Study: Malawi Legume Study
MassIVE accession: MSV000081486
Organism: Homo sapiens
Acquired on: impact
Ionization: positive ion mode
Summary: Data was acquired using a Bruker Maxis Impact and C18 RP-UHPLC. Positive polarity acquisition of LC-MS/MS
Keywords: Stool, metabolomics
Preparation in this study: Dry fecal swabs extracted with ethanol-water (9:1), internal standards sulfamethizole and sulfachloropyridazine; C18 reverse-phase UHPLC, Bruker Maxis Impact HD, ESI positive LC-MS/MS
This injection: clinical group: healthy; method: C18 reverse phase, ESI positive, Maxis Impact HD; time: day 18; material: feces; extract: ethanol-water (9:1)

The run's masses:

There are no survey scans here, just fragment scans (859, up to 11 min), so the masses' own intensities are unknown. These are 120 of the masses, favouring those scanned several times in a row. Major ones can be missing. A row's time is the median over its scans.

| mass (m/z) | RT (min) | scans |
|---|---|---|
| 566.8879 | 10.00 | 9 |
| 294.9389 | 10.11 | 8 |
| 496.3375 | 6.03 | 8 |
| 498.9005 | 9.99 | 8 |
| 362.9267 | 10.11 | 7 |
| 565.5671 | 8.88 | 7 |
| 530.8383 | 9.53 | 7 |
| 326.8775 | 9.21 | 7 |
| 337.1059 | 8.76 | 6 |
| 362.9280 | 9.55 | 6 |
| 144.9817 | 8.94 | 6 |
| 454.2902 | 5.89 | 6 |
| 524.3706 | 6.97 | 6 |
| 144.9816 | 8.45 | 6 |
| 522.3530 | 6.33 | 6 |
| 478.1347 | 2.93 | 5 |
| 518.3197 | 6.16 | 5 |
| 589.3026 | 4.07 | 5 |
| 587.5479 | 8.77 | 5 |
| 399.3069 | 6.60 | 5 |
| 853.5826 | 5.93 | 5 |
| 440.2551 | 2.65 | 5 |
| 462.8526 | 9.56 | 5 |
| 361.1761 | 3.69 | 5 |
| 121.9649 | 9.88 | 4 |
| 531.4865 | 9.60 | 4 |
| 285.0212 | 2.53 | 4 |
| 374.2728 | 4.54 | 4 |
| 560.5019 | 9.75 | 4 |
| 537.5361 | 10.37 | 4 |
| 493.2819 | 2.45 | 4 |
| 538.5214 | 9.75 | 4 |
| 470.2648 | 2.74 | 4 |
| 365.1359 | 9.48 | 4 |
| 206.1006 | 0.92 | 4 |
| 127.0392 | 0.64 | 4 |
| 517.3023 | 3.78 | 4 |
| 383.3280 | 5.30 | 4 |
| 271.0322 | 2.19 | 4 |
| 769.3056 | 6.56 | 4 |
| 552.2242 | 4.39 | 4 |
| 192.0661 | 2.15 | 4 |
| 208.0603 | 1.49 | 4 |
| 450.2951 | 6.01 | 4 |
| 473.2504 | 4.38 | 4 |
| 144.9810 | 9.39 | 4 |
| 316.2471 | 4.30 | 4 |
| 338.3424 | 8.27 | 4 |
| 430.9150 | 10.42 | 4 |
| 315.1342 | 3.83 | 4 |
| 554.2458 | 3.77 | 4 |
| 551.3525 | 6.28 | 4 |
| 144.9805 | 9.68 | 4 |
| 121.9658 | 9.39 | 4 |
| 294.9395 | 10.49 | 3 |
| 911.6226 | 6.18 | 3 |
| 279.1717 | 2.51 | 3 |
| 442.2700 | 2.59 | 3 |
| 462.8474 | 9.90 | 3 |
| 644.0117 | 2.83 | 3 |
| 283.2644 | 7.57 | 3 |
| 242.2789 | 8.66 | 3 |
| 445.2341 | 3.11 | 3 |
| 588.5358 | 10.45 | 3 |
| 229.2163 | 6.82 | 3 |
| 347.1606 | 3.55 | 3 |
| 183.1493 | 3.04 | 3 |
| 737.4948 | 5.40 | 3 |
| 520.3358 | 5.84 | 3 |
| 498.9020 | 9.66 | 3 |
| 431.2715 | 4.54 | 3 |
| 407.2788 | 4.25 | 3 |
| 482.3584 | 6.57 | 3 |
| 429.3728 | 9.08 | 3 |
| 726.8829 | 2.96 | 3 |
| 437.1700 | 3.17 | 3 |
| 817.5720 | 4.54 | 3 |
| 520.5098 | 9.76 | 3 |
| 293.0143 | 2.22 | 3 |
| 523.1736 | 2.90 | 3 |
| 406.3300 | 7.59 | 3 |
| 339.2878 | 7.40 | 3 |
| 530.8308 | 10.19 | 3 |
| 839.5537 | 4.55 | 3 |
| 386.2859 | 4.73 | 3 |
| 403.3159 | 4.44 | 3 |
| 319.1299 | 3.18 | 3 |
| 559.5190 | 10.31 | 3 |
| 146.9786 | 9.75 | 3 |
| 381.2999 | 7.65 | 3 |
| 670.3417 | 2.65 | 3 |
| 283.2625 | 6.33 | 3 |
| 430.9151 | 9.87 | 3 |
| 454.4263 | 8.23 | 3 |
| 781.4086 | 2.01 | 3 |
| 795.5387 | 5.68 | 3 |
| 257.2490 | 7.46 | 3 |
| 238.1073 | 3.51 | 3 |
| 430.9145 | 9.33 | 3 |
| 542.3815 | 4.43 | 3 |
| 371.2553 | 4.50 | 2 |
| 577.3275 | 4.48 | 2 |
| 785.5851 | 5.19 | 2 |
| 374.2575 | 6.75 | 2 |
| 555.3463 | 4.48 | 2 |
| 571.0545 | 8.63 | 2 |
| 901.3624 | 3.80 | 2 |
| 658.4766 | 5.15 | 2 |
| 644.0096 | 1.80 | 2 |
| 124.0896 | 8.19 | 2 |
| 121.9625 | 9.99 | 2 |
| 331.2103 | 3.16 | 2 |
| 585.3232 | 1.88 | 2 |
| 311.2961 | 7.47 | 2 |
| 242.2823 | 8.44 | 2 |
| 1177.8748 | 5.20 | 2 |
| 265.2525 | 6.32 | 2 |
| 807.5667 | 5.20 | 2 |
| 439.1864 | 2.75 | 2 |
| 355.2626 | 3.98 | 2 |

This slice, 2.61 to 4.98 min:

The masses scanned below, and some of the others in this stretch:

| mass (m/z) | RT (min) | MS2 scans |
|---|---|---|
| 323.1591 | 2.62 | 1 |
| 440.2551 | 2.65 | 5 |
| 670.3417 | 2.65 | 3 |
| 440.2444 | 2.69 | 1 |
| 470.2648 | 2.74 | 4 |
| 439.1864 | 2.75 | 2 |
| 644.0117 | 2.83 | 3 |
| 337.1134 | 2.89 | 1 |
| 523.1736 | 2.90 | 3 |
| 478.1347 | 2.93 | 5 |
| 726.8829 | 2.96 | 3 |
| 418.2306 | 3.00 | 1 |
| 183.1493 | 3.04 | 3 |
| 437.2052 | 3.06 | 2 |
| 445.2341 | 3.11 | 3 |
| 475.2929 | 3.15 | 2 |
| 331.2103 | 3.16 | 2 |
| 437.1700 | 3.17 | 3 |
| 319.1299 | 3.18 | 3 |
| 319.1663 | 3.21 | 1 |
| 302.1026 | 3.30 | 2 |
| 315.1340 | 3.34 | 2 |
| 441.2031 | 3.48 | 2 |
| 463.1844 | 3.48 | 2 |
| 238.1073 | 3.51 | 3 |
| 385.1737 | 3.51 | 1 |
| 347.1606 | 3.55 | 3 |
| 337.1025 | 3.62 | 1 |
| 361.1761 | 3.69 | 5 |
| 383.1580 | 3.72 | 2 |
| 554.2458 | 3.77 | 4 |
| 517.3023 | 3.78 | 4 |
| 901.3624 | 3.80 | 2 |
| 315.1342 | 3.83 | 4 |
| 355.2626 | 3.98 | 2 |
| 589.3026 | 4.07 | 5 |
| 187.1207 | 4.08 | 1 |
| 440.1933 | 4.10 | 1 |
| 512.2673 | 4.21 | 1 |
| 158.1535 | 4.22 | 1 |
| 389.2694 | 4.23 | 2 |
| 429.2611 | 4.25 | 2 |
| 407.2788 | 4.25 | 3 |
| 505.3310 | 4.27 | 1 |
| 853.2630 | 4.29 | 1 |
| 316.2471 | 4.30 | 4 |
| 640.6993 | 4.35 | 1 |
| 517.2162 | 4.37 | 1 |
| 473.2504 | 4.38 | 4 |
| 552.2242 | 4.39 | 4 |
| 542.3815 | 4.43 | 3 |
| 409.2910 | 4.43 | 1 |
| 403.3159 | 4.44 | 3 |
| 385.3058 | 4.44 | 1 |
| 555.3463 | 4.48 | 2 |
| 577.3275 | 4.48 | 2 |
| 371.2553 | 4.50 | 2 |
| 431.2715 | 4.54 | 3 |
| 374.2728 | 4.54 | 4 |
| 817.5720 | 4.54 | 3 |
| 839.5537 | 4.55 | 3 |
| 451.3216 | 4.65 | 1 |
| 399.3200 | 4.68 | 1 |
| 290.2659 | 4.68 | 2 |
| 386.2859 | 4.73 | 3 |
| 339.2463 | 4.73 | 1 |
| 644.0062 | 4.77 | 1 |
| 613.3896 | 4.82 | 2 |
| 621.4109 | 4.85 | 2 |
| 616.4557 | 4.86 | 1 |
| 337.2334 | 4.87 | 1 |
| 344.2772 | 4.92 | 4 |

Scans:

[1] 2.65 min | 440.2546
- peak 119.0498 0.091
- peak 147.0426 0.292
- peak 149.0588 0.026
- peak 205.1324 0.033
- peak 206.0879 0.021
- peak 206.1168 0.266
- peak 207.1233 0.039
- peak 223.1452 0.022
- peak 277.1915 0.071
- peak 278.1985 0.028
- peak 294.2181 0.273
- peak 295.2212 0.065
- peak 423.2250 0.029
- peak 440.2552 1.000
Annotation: Composition C25H34N3O4+; not identified further. Class: Cinnamic acids and derivatives.
Annotated peaks:
119.0498: C8H7O+
149.0588: C9H9O2+
205.1324: C12H17N2O+
206.1168: C12H16NO2+
223.1452: C12H19N2O2+
277.1915: C16H25N2O2+
294.2181: C16H28N3O2+
423.2250: C25H31N2O4+
440.2552: C25H34N3O4+ precursor

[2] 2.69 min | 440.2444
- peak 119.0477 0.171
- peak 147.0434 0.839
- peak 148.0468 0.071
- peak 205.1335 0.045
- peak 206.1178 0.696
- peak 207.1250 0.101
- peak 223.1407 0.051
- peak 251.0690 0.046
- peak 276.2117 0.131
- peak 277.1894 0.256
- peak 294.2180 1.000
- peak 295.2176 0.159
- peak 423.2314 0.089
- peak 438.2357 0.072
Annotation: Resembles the [M+CH3CN+H]+ spectrum of 3-(4-methoxyphenyl)-1-[2,4,6-trimethoxy-3-(3-methylbut-2-enyl)phenyl]prop-2-en-1-one (COc1ccc(C=CC(=O)c2c(OC)cc(OC)c(CC=C(C)C)c2OC)cc1, m/z 438.2275); the precursor differs by +H2. Likely C24H30O5, observed as [M+CH3CN+H]+. The link is tentative.
Annotated peaks:
147.0434: C9H7O2+
206.1178: C12H16NO2+

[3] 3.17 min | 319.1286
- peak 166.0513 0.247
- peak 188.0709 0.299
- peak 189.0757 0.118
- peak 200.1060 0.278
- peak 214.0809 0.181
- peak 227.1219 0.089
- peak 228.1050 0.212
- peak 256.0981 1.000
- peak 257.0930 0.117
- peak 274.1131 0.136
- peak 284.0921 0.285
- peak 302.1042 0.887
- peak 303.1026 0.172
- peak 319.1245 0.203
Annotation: Composition C16H19N2O5+; not identified further.
Annotated peaks:
188.0709: C11H10NO2+
200.1060: C13H14NO+
256.0981: C15H14NO3+
257.0930: C14H13N2O3+
284.0921: C16H14NO4+
302.1042: C16H16NO5+

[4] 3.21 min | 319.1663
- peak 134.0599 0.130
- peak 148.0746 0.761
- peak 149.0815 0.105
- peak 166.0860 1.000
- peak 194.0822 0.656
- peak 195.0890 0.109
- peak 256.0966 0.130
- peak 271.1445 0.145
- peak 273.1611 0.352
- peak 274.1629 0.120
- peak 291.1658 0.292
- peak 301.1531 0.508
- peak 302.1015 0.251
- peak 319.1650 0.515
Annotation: C17H23N2O4+; most likely C17H22N2O4 as [M+H]+. No structure assigned.
Annotated peaks:
134.0599: C8H8NO+
148.0746: C9H10NO+
149.0815: C6H13O4+
166.0860: C9H12NO2+
194.0822: C10H12NO3+
256.0966: C15H14NO3+
271.1445: C16H19N2O2+
273.1611: C16H21N2O2+
301.1531: C17H21N2O3+
319.1650: C17H23N2O4+ precursor

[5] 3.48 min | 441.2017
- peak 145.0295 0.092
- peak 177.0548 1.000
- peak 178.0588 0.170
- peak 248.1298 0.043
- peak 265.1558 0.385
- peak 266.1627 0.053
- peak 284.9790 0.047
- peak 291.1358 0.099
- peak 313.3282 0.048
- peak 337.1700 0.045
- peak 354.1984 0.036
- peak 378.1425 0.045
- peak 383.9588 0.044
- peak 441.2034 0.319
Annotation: Level 3: C24H28N2O6 | [M+H]+ | Diferuloyl putrescine or isomer | COc1cc(C=CC(=O)NCCCCNC(=O)C=Cc2ccc(O)c(OC)c2)ccc1O.
Annotated peaks:
145.0295: C9H5O2+
177.0548: C10H9O3+
248.1298: C14H18NO3+
265.1558: C14H21N2O3+
441.2034: C24H29N2O6+ precursor

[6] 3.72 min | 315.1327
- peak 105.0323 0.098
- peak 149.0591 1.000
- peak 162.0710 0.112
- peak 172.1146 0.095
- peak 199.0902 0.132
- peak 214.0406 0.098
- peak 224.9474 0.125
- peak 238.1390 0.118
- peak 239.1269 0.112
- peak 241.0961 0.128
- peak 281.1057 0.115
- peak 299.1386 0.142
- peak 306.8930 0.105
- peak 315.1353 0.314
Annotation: C17H19N2O4+; most likely C17H18N2O4 as [M+H]+. No structure assigned. A better scan would help confirm this.
Annotated peaks:
105.0323: C7H5O+
149.0591: C9H9O2+
241.0961: C14H13N2O2+
315.1353: C17H19N2O4+ precursor

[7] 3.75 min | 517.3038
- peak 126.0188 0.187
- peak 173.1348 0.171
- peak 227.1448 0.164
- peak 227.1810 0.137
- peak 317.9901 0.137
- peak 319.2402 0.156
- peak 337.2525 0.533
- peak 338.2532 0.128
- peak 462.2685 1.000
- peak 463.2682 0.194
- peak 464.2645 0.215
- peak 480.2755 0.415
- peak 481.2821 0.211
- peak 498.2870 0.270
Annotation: Precursor loses 2 H2O to 481.2821. Fragments with one fitting formula: 126.0188 C5H4NO3+. No confident formula. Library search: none.

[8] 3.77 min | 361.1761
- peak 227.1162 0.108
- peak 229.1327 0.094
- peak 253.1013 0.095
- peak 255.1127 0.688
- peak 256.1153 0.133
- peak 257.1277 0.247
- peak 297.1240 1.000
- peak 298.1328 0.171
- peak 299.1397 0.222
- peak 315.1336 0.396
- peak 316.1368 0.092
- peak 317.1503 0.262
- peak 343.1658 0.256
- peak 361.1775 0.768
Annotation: C19H25N2O5+; most likely C19H24N2O5 as [M+H]+. No structure assigned.
Annotated peaks:
227.1162: C14H15N2O+
229.1327: C14H17N2O+
255.1127: C15H15N2O2+
257.1277: C15H17N2O2+
297.1240: C17H17N2O3+
299.1397: C17H19N2O3+
315.1336: C17H19N2O4+
317.1503: C17H21N2O4+
343.1658: C19H23N2O4+
361.1775: C19H25N2O5+ precursor
Chance of each structure for C19H24N2O5 [M+H]+:
CCOC(=O)C(=NO)C1=NC2(CCCC2)Cc2cc(OC)c(OC)cc21, p=39%
CCOC(=O)c1cnc2c(OC)cccc2c1NCCCCCC(=O)O, p=5%
something else, p=56%

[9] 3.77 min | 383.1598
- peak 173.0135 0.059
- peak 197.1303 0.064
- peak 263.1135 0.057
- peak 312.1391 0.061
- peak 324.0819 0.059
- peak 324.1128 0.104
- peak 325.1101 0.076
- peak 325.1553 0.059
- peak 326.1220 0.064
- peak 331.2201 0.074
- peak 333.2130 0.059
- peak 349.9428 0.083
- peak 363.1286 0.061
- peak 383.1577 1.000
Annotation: Appears at about the same time as scan 8, and together they fit one molecule, C19H24N2O5, as [M+H]+ there and [M+Na]+ here. So this ion is probably C19H24N2NaO5+.

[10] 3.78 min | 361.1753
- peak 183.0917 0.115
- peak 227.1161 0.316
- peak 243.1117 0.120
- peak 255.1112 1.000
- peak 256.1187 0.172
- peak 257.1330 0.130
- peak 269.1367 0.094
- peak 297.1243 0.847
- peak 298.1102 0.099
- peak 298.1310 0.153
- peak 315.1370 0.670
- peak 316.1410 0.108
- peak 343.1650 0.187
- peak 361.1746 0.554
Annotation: C19H25N2O5+; most likely C19H24N2O5 as [M+H]+. No structure assigned.
Annotated peaks:
183.0917: C12H11N2+
243.1117: C14H15N2O2+
255.1112: C15H15N2O2+
256.1187: C12H18NO5+
269.1367: C14H21O5+
297.1243: C17H17N2O3+
343.1650: C19H23N2O4+
361.1746: C19H25N2O5+ precursor

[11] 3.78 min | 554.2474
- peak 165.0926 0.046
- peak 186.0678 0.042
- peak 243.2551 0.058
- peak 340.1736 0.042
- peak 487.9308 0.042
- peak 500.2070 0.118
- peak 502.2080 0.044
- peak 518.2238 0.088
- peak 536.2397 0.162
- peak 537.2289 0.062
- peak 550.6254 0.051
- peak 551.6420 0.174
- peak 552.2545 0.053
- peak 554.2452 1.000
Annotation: Precursor loses H2O to 536.2397, 2 H2O to 518.2238. No confident formula. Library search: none.

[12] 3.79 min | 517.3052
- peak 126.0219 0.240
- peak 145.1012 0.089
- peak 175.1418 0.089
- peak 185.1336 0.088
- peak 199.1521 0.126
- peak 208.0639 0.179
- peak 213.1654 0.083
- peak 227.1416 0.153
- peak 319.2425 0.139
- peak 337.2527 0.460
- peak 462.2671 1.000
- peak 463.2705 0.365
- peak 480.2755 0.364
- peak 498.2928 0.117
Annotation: Ion formula probably C29H45N2O4S+. A better scan would help confirm this.
Annotated peaks:
126.0219: C2H8NO3S+
145.1012: C11H13+
185.1336: C14H17+
199.1521: C12H23S+
208.0639: C7H14NO4S+
213.1654: C16H21+
227.1416: C16H19O+
462.2671: C26H40NO4S+
Chance of each structure for C29H44N2O4S [M+H]+:
CC(CCC(=O)NN=Cc1cccs1)C1CCC2C3C(O)CC4CC(O)CCC4(C)C3CC(O)C12C, p=25%
something else, p=75%

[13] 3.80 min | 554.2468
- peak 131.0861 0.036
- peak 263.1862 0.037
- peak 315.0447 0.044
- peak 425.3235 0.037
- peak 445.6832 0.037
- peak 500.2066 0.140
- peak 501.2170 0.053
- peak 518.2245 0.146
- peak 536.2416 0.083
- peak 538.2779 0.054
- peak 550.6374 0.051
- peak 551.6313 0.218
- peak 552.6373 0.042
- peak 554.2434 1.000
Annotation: Precursor loses 2 H2O to 518.2245. Fragments with one fitting formula: 131.0861 C10H11+. No confident formula. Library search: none.

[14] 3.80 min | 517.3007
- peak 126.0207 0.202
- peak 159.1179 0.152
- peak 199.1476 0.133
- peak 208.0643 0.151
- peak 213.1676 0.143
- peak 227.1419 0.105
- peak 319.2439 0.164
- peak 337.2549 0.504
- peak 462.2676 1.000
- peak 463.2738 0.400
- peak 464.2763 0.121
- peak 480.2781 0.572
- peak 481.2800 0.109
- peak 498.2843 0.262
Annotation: Fragments with one fitting formula: 159.1179 C12H15+. No confident formula. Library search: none.

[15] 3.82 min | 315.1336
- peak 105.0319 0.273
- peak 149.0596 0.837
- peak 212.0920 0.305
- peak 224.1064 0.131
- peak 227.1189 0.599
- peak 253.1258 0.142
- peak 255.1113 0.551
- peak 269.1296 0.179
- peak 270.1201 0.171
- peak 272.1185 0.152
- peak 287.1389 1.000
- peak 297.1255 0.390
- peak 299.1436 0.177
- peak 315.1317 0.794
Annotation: Composition C17H19N2O4+; not identified further. May be an in-source fragment.
Annotated peaks:
149.0596: C9H9O2+
212.0920: C10H14NO4+
224.1064: C15H14NO+
227.1189: C14H15N2O+
255.1113: C15H15N2O2+
269.1296: C16H17N2O2+
287.1389: C16H19N2O3+
297.1255: C17H17N2O3+
315.1317: C17H19N2O4+ precursor

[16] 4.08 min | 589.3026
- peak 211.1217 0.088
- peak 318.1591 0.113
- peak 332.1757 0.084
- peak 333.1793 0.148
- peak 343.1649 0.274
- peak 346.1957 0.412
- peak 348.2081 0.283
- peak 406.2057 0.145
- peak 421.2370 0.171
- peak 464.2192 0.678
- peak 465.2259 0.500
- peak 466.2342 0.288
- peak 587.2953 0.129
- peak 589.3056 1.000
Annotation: Ion formula probably C33H41N4O6+.
Annotated peaks:
211.1217: C14H15N2+
318.1591: C20H20N3O+
332.1757: C21H22N3O+
343.1649: C19H23N2O4+
346.1957: C15H28N3O6+
348.2081: C22H26N3O+
465.2259: C28H33O6+
589.3056: C33H41N4O6+ precursor
Chance of each structure for C33H40N4O6 [M+H]+:
C=CC1=C(C)C(CC2=NC(=Cc3[nH]c(CC4NC(=O)C(C)=C4CC)c(C)c3CCC(=O)O)C(CCC(=O)O)=C2C)NC1=O, p=39%
something else, p=61%

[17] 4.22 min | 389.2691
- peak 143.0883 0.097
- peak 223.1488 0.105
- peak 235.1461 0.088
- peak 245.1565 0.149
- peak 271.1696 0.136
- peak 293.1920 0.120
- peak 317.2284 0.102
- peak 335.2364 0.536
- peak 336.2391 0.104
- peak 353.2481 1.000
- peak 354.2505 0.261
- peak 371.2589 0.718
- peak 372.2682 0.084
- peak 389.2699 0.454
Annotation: Composition C24H37O4+; not identified further.
Annotated peaks:
271.1696: C18H23O2+
293.1920: C21H25O+
317.2284: C24H29+
335.2364: C24H31O+
353.2481: C24H33O2+
371.2589: C24H35O3+
389.2699: C24H37O4+ precursor

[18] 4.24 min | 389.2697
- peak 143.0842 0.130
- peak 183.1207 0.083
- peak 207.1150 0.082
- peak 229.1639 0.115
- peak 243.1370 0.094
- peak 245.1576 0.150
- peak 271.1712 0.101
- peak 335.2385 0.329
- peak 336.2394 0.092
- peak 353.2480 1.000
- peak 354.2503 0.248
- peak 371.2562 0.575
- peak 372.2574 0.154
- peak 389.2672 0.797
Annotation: Composition C24H37O4+; not identified further. Class: Steroids and steroid derivatives. A better scan would help confirm this.
Annotated peaks:
243.1370: C16H19O2+
271.1712: C18H23O2+
335.2385: C24H31O+
353.2480: C24H33O2+
371.2562: C24H35O3+
389.2672: C24H37O4+ precursor
Chance of each structure:
3,12-Diketocholanic acid, CC(CCC(=O)O)C1CCC2C3CCC4CC(=O)CCC4(C)C3CC(=O)C12C as [M+H]+, p=9%
CC(CCC(=O)O)C1CCC2C3C(O)C(O)C4CC(O)CCC4(C)C3CC(O)C12C as [M+H-2H2O]+, p=3%
something else, p=88%

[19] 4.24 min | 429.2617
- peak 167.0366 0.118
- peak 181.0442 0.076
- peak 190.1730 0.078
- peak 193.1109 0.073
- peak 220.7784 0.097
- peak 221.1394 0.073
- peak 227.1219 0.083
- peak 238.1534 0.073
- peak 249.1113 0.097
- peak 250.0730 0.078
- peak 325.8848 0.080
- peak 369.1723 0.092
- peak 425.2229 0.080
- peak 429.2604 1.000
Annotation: Ion formula probably C24H38NaO5+. A better scan would help confirm this.

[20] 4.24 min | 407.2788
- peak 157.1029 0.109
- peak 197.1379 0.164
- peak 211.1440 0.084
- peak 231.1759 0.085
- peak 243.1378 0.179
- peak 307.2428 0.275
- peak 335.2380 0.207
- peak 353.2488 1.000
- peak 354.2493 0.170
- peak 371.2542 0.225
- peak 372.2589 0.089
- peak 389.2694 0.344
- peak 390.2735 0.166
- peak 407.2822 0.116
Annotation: [M+H]+ of C24H38O5; best candidate, uncertain: 3-alpha-7-beta-12-keto, CC(CCC(=O)O)C1CCC2C3C(O)CC4CC(O)CCC4(C)C3CC(=O)C12C.
Annotated peaks:
231.1759: C16H23O+
307.2428: C23H31+
335.2380: C24H31O+
353.2488: C24H33O2+
389.2694: C24H37O4+
407.2822: C24H39O5+ precursor
Chance of each structure for C24H38O5 [M+H]+:
3-alpha-7-beta-12-keto, CC(CCC(=O)O)C1CCC2C3C(O)CC4CC(O)CCC4(C)C3CC(=O)C12C, p=55%
3alpha,12beta-Dihydroxy-11-oxo-5beta-cholan-24-oic Acid, CC(CCC(=O)O)C1CCC2C3CCC4CC(O)CCC4(C)C3C(=O)C(O)C12C, p=5%
CC(CCC(=O)O)C1CC(=O)C2C3CCC4CC(O)CCC4(C)C3CC(O)C12C, p=4%
something else, p=36%

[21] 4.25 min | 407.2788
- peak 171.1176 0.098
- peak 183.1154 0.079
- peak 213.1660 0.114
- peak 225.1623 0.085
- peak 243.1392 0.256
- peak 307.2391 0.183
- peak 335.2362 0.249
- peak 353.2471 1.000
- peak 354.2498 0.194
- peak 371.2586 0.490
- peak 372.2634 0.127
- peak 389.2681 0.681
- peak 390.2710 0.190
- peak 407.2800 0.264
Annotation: Tentative: 3-alpha-7-beta-12-keto (C24H38O5, [M+H]+), CC(CCC(=O)O)C1CCC2C3C(O)CC4CC(O)CCC4(C)C3CC(=O)C12C, or a close isomer.
Annotated peaks:
171.1176: C13H15+
183.1154: C14H15+
335.2362: C24H31O+
353.2471: C24H33O2+
371.2586: C24H35O3+
389.2681: C24H37O4+
407.2800: C24H39O5+ precursor

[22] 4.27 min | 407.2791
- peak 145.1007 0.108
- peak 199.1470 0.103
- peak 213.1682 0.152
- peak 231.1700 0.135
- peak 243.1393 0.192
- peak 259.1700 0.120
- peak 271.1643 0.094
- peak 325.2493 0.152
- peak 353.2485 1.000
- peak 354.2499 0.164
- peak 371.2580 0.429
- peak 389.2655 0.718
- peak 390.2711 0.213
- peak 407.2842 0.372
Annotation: Composition C24H39O5+; not identified further. A better scan would help confirm this.
Annotated peaks:
145.1007: C11H13+
199.1470: C15H19+
259.1700: C17H23O2+
353.2485: C24H33O2+
371.2580: C24H35O3+
407.2842: C24H39O5+ precursor

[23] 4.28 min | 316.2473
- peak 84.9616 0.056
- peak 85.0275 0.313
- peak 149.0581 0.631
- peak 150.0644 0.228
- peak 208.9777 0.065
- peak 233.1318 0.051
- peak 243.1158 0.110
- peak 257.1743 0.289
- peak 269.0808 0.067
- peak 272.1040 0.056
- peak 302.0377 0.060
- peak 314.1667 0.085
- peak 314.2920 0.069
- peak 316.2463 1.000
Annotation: Ion formula probably C17H34NO4+.

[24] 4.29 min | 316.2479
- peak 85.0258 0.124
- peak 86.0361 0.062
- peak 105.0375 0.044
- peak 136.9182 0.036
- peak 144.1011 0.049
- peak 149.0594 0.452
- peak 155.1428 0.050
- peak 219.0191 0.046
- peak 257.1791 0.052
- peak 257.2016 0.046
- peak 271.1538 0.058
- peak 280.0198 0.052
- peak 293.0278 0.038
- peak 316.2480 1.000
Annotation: Ion formula probably C17H34NO4+.
Annotated peaks:
144.1011: C7H14NO2+
149.0594: C9H9O2+
155.1428: C10H19O+
316.2480: C17H34NO4+ precursor

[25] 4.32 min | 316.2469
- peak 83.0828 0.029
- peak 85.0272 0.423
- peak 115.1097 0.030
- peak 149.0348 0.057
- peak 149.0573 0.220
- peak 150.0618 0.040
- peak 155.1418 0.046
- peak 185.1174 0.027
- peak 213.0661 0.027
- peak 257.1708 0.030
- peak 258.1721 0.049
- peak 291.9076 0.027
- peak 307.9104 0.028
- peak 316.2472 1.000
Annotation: Ion formula probably C17H34NO4+.
Annotated peaks:
85.0272: C4H5O2+
185.1174: C10H17O3+
258.1721: C13H24NO4+
316.2472: C17H34NO4+ precursor

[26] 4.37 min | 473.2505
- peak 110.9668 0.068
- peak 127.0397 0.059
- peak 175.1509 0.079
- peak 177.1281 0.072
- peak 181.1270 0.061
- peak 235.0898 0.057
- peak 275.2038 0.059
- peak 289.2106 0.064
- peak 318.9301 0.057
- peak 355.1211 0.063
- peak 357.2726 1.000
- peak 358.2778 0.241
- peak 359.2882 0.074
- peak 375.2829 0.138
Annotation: Fragments with one fitting formula: 127.0397 C6H7O3+. Formula candidates: C23H41N2O4S2+, score 0.15. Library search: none.

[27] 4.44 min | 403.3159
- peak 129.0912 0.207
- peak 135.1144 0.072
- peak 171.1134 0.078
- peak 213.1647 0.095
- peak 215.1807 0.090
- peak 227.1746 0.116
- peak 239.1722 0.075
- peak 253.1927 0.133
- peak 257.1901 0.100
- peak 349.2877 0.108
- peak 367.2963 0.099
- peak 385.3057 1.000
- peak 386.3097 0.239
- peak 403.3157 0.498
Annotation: Ion formula probably C21H43N2O5+. A better scan would help confirm this.
Annotated peaks:
129.0912: C7H13O2+
171.1134: C8H15N2O2+
213.1647: C16H21+
215.1807: C16H23+
227.1746: C12H23N2O2+
257.1901: C18H25O+
349.2877: C21H37N2O2+
367.2963: C21H39N2O3+
385.3057: C21H41N2O4+
403.3157: C21H43N2O5+ precursor

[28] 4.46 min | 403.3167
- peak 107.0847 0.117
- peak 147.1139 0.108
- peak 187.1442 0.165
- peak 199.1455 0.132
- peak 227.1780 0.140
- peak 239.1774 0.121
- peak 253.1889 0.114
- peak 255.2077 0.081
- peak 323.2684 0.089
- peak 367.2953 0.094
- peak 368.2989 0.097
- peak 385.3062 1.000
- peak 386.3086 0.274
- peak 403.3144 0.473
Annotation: Precursor loses H2O to 385.3062. Formula candidates: C21H43N2O5+, score 0.73. Top candidate: [M+H]+ of C21H42N2O5. Under C21H43N2O5+: assigned ions: 385.3062 C21H41N2O4+, 367.2953 C21H39N2O3+, 323.2684 C19H35N2O2+, 255.2077 C14H27N2O2+, 199.1455 C10H19N2O2+, 187.1442 C9H19N2O2+, 147.1139 C6H15N2O2+, 107.0847 C8H11+. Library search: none.

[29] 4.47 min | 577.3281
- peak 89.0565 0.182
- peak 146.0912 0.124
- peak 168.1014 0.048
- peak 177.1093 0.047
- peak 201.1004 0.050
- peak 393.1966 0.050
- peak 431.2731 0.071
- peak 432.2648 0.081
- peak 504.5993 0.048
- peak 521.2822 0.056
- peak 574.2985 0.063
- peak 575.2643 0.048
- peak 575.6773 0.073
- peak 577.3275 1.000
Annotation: Precursor loses C6H10O4 to 431.2731. Fragments with one fitting formula: 146.0912 C5H12N3O2+. No confident formula. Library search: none.

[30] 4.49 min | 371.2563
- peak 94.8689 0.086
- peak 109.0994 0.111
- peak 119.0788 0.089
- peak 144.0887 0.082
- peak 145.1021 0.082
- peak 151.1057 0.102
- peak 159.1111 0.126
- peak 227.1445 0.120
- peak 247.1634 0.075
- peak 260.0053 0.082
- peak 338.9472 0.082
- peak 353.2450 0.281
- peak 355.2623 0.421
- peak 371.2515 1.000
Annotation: Precursor loses H2O to 353.2450. Fragments with one fitting formula: 145.1021 C11H13+. No confident formula. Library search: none.

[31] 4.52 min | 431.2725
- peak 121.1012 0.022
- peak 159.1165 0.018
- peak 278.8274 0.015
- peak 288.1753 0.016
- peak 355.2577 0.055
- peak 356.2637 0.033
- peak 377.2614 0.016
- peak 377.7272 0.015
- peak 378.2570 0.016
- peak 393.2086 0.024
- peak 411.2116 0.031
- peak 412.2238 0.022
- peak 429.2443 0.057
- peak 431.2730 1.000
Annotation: Fragments with one fitting formula: 159.1165 C12H15+, 121.1012 C9H13+. No confident formula. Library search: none.

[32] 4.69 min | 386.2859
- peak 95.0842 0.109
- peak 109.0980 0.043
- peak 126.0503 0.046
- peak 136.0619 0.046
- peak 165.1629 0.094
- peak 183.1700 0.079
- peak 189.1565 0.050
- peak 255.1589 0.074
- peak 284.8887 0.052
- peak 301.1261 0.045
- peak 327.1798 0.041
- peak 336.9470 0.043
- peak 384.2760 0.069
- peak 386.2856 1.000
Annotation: No confident formula. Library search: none.

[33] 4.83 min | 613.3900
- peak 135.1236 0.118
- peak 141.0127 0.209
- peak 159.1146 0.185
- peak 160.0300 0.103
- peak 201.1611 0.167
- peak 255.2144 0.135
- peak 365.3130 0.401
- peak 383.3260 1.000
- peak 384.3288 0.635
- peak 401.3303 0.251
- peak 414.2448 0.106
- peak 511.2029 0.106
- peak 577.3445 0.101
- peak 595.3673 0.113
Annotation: Composition C33H57O10+; not identified further. A better scan would help confirm this. Some main peaks are unassigned, so the spectrum may be mixed.

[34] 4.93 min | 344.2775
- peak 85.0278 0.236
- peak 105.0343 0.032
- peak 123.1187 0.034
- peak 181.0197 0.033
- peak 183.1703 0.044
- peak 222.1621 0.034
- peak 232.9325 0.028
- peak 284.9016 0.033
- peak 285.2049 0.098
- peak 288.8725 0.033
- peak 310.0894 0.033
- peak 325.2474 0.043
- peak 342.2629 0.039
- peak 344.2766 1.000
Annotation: Composition C19H38NO4+; not identified further. A better scan would help confirm this.

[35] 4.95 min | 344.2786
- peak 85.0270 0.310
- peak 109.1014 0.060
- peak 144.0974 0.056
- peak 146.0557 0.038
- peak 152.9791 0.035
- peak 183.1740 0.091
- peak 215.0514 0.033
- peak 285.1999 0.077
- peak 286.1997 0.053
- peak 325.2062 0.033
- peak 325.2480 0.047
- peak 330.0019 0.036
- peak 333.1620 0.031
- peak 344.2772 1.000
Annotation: Composition C19H38NO4+; not identified further.

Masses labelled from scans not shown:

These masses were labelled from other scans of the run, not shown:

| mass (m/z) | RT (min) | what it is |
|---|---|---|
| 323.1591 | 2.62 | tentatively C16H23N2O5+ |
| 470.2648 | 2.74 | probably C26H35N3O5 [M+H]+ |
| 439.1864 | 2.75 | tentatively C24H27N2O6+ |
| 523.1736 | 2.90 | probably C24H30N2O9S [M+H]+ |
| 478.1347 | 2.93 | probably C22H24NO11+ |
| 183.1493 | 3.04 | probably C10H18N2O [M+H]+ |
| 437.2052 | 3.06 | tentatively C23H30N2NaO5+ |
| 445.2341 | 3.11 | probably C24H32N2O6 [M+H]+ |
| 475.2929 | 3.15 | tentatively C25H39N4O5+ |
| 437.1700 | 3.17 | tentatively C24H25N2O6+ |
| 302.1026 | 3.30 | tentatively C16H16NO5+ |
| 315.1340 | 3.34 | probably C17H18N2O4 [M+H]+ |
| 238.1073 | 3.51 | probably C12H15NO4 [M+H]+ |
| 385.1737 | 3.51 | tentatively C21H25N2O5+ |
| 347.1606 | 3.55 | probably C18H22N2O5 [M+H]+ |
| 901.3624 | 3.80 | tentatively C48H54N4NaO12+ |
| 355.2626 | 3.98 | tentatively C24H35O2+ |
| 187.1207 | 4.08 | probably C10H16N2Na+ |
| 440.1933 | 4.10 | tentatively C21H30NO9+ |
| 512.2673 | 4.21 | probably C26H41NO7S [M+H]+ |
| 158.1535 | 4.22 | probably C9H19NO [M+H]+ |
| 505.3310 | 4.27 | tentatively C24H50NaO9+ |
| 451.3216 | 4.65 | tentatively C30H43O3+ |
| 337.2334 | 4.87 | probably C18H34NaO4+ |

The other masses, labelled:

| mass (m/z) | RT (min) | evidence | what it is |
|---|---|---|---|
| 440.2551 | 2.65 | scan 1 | C25H34N3O4+ |
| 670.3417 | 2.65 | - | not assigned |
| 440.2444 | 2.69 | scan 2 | probably C24H30O5 [M+CH3CN+H]+ |
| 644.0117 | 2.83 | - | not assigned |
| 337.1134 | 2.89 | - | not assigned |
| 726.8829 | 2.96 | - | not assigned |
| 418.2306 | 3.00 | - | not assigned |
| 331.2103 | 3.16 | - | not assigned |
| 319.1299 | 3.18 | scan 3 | C16H19N2O5+ |
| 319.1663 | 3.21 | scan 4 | probably C17H22N2O4 [M+H]+ |
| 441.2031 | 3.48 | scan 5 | tentatively Diferuloyl putrescine or an isomer, C24H28N2O6 [M+H]+ |
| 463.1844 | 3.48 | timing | probably [M+Na]+ of the molecule that gives 441.2031 (tentatively Diferuloyl putrescine or an isomer) |
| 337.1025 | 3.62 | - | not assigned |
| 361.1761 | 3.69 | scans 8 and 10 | probably C19H24N2O5 [M+H]+ |
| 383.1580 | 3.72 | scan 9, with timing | probably [M+Na]+ of the molecule that gives 361.1761 (C19H24N2O5) |
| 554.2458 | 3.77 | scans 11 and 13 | not assigned |
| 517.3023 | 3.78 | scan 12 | tentatively C29H45N2O4S+ |
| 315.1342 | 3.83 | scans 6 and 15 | probably C17H18N2O4 [M+H]+ |
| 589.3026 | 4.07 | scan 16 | tentatively C33H41N4O6+ |
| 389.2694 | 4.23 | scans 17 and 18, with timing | probably [M+H-H2O]+ of the molecule that gives 407.2788 (tentatively 3-alpha-7-beta-12-keto) |
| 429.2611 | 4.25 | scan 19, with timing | probably [M+Na]+ of the molecule that gives 407.2788 (tentatively 3-alpha-7-beta-12-keto) |
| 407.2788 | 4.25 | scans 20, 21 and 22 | tentatively 3-alpha-7-beta-12-keto, C24H38O5 [M+H]+ |
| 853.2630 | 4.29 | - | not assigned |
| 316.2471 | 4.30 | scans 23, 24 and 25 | tentatively C17H34NO4+ |
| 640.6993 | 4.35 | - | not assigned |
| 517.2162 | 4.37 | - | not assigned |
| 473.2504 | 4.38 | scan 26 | not assigned |
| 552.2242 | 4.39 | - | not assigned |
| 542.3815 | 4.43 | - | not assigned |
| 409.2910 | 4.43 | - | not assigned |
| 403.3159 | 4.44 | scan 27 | tentatively C21H43N2O5+ |
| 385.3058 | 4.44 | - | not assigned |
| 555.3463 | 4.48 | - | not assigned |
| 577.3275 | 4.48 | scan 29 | not assigned |
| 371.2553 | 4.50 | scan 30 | not assigned |
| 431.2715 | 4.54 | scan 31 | not assigned |
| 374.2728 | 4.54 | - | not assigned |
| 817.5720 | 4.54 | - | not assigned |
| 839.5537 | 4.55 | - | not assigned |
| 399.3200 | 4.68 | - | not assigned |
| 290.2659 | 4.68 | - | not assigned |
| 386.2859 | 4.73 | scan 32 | not assigned |
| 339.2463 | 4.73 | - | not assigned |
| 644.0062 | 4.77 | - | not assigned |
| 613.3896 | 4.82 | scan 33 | probably C33H57O10+ (the spectrum may be mixed) |
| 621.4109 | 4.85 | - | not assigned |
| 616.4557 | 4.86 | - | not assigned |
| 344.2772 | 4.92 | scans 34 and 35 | probably C19H38NO4+ |

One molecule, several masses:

- At 3.48 min, 2 masses probably come from one molecule, tentatively Diferuloyl putrescine or an isomer (C24H28N2O6): 441.2031 [M+H]+ and 463.1844 [M+Na]+.
- At 3.69 min, 2 masses probably come from one molecule, C19H24N2O5: 361.1761 [M+H]+ and 383.1580 [M+Na]+.
- At 4.25 min, 3 masses probably come from one molecule, tentatively 3-alpha-7-beta-12-keto (C24H38O5): 407.2788 [M+H]+, 429.2611 [M+Na]+ and 389.2694 [M+H-H2O]+.